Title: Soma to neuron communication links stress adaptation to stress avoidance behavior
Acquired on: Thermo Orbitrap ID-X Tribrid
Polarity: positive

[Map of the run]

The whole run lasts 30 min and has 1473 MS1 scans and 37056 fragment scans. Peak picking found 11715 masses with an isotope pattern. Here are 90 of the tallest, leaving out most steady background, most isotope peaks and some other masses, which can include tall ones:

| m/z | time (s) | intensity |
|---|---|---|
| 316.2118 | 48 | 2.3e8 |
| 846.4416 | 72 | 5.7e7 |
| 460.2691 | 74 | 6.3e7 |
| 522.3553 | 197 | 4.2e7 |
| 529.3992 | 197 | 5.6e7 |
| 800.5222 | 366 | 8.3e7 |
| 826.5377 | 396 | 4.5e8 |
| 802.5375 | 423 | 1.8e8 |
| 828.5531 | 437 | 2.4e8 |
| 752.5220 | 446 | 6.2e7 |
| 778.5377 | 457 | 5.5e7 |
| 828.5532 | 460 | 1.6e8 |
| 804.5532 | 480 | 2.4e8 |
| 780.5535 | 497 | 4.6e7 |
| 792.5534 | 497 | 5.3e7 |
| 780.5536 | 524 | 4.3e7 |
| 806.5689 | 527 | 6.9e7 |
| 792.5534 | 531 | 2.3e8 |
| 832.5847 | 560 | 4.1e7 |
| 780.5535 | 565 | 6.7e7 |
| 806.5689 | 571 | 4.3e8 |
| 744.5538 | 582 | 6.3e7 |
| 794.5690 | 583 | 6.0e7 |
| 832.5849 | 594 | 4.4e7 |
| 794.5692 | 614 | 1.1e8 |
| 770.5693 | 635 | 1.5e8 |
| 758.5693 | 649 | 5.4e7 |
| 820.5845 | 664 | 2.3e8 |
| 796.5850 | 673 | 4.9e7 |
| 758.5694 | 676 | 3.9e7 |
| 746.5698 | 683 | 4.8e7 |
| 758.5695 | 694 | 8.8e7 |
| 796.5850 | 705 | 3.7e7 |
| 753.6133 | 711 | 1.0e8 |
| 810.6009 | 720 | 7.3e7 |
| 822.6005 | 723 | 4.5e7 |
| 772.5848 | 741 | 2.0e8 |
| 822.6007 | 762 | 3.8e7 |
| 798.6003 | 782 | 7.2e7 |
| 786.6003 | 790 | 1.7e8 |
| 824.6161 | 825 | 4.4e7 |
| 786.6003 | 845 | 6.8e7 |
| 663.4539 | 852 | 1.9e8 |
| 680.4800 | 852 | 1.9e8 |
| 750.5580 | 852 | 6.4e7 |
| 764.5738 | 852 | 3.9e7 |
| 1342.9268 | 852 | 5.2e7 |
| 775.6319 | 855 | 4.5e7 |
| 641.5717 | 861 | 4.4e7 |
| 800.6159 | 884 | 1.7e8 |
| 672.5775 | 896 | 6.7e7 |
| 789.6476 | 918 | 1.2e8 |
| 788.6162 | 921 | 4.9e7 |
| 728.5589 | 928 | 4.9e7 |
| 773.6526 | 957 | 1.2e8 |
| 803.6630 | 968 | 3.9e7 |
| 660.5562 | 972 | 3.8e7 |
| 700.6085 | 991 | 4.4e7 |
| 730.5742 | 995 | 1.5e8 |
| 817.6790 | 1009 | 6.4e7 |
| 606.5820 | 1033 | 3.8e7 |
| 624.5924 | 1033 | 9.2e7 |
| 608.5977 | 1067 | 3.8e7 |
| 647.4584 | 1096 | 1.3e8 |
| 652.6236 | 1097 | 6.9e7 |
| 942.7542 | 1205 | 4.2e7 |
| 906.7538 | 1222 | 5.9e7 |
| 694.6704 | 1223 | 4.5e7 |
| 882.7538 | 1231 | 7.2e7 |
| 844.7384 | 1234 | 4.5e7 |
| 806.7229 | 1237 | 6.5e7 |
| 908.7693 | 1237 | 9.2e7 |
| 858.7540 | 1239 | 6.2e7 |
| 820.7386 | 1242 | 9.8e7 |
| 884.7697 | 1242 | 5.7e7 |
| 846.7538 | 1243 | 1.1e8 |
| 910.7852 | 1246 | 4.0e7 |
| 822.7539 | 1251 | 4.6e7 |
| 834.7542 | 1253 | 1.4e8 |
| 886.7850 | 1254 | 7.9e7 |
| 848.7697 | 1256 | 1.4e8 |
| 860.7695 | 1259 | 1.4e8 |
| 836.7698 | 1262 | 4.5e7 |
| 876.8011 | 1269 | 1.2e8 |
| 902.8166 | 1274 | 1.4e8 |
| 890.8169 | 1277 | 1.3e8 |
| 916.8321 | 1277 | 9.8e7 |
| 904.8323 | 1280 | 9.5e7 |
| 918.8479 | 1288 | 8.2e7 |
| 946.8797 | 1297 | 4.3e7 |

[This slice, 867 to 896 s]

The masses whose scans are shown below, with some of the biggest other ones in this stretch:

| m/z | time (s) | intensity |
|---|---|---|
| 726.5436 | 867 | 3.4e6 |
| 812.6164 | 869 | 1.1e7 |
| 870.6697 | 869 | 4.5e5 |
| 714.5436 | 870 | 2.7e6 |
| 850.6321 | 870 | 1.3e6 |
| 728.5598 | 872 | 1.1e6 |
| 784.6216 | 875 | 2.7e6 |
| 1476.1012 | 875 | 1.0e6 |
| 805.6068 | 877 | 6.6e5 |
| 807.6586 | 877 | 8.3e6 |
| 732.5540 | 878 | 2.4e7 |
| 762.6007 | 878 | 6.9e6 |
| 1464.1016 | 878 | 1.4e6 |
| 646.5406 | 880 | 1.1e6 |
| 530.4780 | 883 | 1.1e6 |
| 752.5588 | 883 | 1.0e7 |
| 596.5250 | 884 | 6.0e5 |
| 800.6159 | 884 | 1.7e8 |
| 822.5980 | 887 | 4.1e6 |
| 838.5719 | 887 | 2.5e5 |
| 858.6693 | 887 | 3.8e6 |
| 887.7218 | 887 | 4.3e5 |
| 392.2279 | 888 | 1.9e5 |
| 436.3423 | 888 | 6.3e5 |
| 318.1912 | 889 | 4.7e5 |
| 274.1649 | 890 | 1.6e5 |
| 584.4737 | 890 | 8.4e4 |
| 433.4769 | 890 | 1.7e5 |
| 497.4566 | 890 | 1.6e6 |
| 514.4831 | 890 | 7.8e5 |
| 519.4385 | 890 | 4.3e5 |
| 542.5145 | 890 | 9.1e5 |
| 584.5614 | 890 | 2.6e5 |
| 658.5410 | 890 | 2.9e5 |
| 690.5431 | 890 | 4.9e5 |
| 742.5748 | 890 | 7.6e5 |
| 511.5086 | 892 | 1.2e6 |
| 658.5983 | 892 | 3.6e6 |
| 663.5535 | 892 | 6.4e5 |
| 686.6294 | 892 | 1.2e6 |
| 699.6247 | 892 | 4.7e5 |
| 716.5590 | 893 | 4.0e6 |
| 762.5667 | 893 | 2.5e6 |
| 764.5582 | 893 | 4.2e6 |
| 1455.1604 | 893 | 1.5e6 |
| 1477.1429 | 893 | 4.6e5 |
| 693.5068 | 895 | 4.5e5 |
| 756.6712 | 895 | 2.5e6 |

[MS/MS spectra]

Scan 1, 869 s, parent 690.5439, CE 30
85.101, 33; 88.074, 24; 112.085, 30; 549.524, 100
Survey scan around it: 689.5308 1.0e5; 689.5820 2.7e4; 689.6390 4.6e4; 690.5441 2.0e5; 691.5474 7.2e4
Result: Tentative composition C38H77NO7P+. Class: Glycerophospholipids.
Fragment ions: m/z 549.524 C36H69O3+; m/z 85.101 C6H13+

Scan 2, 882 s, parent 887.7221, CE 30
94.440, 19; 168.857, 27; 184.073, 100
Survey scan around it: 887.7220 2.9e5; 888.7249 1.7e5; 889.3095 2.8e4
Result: C50H100N2O8P+; most likely C50H96NO8P as [M+NH4]+. No structure assigned. This scan alone may not settle the call.
Fragment ions: m/z 184.073 C5H15NO4P+

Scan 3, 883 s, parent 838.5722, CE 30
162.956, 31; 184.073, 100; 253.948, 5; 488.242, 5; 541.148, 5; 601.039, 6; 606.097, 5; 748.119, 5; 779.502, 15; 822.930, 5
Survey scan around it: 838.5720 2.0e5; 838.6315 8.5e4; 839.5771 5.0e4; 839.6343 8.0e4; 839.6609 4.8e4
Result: Tentative composition C45H86KNO8P+.
Fragment ions: m/z 162.956 C2H5KO4P+

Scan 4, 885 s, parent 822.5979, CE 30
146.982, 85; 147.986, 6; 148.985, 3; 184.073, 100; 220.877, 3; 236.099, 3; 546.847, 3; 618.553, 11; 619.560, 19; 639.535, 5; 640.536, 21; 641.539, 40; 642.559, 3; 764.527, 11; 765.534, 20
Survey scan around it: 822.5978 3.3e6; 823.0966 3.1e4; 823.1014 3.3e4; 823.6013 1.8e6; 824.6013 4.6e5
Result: Tentative composition C45H86NNaO8P+.
Fragment ions: m/z 639.535 C42H71O4+; m/z 146.982 C2H5NaO4P+

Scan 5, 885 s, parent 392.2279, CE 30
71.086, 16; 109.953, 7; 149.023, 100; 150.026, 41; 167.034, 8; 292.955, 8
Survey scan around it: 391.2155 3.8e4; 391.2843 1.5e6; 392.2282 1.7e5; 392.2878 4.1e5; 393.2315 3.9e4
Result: [M+NH4]+ of C18H30O8; a weak lead is CCC=CCC1C(CC(=O)O)CCC1OC1OC(CO)C(O)C(O)C1O or something close to it. The call may need more than this one scan. The spectrum may be mixed.
Fragment ions: m/z 167.034 C8H7O4+; m/z 149.023 C8H5O3+; m/z 71.086 C5H11+
Ranked candidates for C18H30O8 [M+NH4]+: CCC=CCC1C(CC(=O)O)CCC1OC1OC(CO)C(O)C(O)C1O: 27%; CCC=CCC1CCC(OC2OC(CO)C(O)C(O)C2O)C1CC(=O)O: 4%; other: 69%

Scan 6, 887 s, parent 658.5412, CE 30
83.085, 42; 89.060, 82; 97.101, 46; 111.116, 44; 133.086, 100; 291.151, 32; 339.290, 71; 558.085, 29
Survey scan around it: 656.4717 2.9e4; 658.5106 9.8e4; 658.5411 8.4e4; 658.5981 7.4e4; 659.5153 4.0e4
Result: Tentative composition C41H72NO5+. This scan alone may not settle the call. The spectrum may be mixed.
Fragment ions: m/z 339.290 C21H39O3+; m/z 111.116 C8H15+; m/z 97.101 C7H13+; m/z 83.085 C6H11+

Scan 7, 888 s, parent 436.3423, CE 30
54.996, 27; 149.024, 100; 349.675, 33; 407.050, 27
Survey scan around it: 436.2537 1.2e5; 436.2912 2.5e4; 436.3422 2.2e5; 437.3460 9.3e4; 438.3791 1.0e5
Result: Tentative composition C26H46NO4+.
Fragment ions: m/z 149.024 C8H5O3+

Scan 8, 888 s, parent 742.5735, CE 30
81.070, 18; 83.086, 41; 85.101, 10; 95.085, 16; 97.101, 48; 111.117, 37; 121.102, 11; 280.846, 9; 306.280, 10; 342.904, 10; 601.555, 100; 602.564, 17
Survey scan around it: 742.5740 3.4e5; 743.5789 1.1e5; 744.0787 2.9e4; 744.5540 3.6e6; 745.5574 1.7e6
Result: Tentative composition C42H81NO7P+.
Fragment ions: m/z 602.564 C36H77NO3P+; m/z 601.555 C40H73O3+; m/z 121.102 C9H13+; m/z 111.117 C8H15+; m/z 97.101 C7H13+; m/z 95.085 C7H11+; m/z 85.101 C6H13+; m/z 83.086 C6H11+; m/z 81.070 C6H9+

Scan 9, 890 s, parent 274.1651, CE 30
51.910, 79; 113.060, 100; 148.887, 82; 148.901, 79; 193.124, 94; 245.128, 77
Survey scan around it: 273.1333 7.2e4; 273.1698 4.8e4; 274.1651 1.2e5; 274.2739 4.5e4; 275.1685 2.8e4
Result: Tentative composition C13H24NO5+. This scan alone may not settle the call.

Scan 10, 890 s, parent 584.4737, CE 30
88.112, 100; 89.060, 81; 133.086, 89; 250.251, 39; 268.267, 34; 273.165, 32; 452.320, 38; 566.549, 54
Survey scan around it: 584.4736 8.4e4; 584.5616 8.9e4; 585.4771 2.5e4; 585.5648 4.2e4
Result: Tentative composition C30H66NO9+. The spectrum may be mixed.
Fragment ions: m/z 133.086 C6H13O3+; m/z 89.060 C4H9O2+

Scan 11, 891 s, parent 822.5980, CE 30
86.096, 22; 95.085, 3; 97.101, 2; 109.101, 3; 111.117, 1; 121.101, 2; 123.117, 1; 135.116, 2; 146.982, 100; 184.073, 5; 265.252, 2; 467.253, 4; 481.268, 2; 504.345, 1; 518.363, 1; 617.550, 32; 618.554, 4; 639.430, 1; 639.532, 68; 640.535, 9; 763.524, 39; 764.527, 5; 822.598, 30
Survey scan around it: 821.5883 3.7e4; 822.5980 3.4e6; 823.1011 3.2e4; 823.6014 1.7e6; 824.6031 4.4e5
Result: Ion formula C45H86NNaO8P+; adduct and structure open. This ion alone may not settle the call.
Fragment ions: m/z 822.598 C45H86NNaO8P+ (precursor); m/z 763.524 C42H77NaO8P+ (C3H9N lost); m/z 617.550 C40H73O4+; m/z 467.253 C23H41NaO6P+; m/z 146.982 C2H5NaO4P+; m/z 86.096 C5H12N+

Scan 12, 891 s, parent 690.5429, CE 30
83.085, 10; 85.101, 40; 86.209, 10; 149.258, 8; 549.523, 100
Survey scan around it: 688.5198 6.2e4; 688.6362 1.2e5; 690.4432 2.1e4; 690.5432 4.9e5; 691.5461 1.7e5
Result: Ion formula C38H77NO7P+; adduct and structure open.
Fragment ions: m/z 549.523 C36H69O3+; m/z 85.101 C6H13+; m/z 83.085 C6H11+

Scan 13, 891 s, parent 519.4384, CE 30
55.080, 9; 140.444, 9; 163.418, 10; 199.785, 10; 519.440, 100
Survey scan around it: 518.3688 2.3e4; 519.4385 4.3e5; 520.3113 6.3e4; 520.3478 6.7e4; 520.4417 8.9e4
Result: Ion formula C31H60NaO4+; adduct and structure open. This ion alone may not settle the call.

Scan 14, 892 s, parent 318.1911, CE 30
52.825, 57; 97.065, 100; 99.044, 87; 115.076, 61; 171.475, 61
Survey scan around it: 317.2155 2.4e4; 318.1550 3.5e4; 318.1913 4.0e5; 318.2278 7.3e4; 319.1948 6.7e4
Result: Ion formula C15H28NO6+; adduct and structure open.
Fragment ions: m/z 115.076 C6H11O2+; m/z 99.044 C5H7O2+; m/z 97.065 C6H9O+

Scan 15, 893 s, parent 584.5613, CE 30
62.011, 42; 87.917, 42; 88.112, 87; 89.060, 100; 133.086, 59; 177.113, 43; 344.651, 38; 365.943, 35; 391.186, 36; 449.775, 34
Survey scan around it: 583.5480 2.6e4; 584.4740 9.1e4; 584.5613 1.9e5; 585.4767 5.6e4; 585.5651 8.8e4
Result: Tentative composition C36H74NO4+.
Fragment ions: m/z 88.112 C5H14N+

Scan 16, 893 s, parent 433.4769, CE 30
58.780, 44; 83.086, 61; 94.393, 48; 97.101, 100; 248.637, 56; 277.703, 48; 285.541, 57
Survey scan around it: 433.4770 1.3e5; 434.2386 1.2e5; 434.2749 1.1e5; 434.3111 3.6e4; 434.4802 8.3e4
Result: Tentative composition C31H61+. Much of the strong signal is not assigned to this ion. The spectrum may be mixed.

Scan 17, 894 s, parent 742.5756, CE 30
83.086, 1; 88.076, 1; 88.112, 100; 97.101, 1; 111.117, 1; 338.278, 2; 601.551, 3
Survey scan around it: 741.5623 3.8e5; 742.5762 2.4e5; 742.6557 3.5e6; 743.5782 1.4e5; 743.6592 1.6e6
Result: Tentative composition C42H81NO7P+. The spectrum may be mixed.
Fragment ions: m/z 88.112 C5H14N+

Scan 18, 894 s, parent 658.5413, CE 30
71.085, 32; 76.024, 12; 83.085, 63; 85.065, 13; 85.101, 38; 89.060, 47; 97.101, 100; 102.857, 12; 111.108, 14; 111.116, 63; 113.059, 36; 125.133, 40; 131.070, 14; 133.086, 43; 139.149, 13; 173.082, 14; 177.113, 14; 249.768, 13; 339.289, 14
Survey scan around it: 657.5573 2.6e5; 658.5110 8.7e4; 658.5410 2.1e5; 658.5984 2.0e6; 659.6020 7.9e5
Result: Tentative composition C41H72NO5+. This scan alone may not settle the call. The spectrum may be mixed.
Fragment ions: m/z 339.289 C21H39O3+; m/z 173.082 C8H13O4+; m/z 131.070 C6H11O3+; m/z 125.133 C9H17+; m/z 113.059 C6H9O2+; m/z 111.116 C8H15+; m/z 97.101 C7H13+; m/z 85.101 C6H13+; m/z 85.065 C5H9O+; m/z 83.085 C6H11+; m/z 71.085 C5H11+

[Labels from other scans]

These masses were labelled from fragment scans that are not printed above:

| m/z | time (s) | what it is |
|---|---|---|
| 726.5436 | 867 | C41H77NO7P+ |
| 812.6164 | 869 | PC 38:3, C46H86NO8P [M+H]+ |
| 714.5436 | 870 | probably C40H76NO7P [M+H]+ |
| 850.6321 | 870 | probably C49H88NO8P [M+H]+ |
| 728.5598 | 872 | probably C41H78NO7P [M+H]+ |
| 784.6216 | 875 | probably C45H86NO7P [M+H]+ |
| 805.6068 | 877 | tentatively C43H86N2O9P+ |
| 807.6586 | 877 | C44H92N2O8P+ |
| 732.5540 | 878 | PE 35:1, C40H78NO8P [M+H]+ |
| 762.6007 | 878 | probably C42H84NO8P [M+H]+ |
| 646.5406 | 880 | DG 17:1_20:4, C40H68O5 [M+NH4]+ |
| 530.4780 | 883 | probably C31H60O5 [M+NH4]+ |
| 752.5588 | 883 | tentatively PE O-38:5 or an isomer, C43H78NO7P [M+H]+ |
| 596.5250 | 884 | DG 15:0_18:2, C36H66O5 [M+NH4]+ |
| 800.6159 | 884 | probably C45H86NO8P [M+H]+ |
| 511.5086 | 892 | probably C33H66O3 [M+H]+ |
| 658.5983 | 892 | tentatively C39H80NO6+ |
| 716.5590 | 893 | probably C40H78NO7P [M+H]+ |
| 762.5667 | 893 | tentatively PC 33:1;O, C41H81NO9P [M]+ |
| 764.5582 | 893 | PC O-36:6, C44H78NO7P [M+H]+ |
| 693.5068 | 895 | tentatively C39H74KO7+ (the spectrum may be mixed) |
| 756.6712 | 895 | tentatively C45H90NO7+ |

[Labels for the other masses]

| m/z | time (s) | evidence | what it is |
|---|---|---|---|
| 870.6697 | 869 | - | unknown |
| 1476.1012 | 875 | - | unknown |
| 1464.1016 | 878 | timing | probably [2M+H]+ of the molecule that gives 732.5540 (PE 35:1) |
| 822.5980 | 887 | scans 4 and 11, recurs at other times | tentatively C45H86NNaO8P+ (perhaps background, or a peak's tail) |
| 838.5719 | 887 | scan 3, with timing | probably [M+K]+ of the molecule that gives 800.6159 (C45H86NO8P) |
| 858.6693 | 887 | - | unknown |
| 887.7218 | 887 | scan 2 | probably C50H96NO8P [M+NH4]+ |
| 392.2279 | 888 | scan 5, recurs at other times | tentatively CCC=CCC1C(CC(=O)O)CCC1OC1OC(CO)C(O)C(O)C1O or an isomer, C18H30O8 [M+NH4]+ (the spectrum may be mixed) (perhaps background, or a peak's tail) |
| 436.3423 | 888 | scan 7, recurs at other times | tentatively C26H46NO4+ (perhaps background, or a peak's tail) |
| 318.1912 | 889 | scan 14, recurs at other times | C15H28NO6+ (perhaps background, or a peak's tail) |
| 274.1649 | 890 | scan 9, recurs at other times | tentatively C13H24NO5+ (perhaps background, or a peak's tail) |
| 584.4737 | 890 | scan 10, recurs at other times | tentatively C30H66NO9+ (the spectrum may be mixed) (perhaps background, or a peak's tail) |
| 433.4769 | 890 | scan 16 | tentatively C31H61+ (the spectrum may be mixed) |
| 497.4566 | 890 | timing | probably [M+H]+ of the molecule that gives 519.4385 (C31H60O4) |
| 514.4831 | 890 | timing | probably [M+NH4]+ of the molecule that gives 519.4385 (C31H60O4) |
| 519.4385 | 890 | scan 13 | probably C31H60NaO4+, which with 497.4566 and 514.4831 fits [M+Na]+ of C31H60O4 |
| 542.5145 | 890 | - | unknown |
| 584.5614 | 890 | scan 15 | tentatively C36H74NO4+ |
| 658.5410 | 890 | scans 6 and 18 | tentatively C41H72NO5+ (the spectrum may be mixed) |
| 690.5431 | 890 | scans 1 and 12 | tentatively C38H77NO7P+ |
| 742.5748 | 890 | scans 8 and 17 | tentatively C42H81NO7P+ |
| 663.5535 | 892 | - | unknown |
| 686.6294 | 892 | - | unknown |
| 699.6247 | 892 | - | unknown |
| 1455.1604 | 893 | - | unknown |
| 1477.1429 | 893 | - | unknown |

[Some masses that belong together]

- At 878 s, 2 masses probably come from one molecule, PE 35:1 (C40H78NO8P): 732.5540 [M+H]+ and 1464.1016 [2M+H]+.
- At 884 s, 2 masses probably come from one molecule, C45H86NO8P: 800.6159 [M+H]+ and 838.5719 [M+K]+.
- At 890 s, 3 masses probably come from one molecule, C31H60O4: 519.4385 [M+Na]+, 497.4566 [M+H]+ and 514.4831 [M+NH4]+.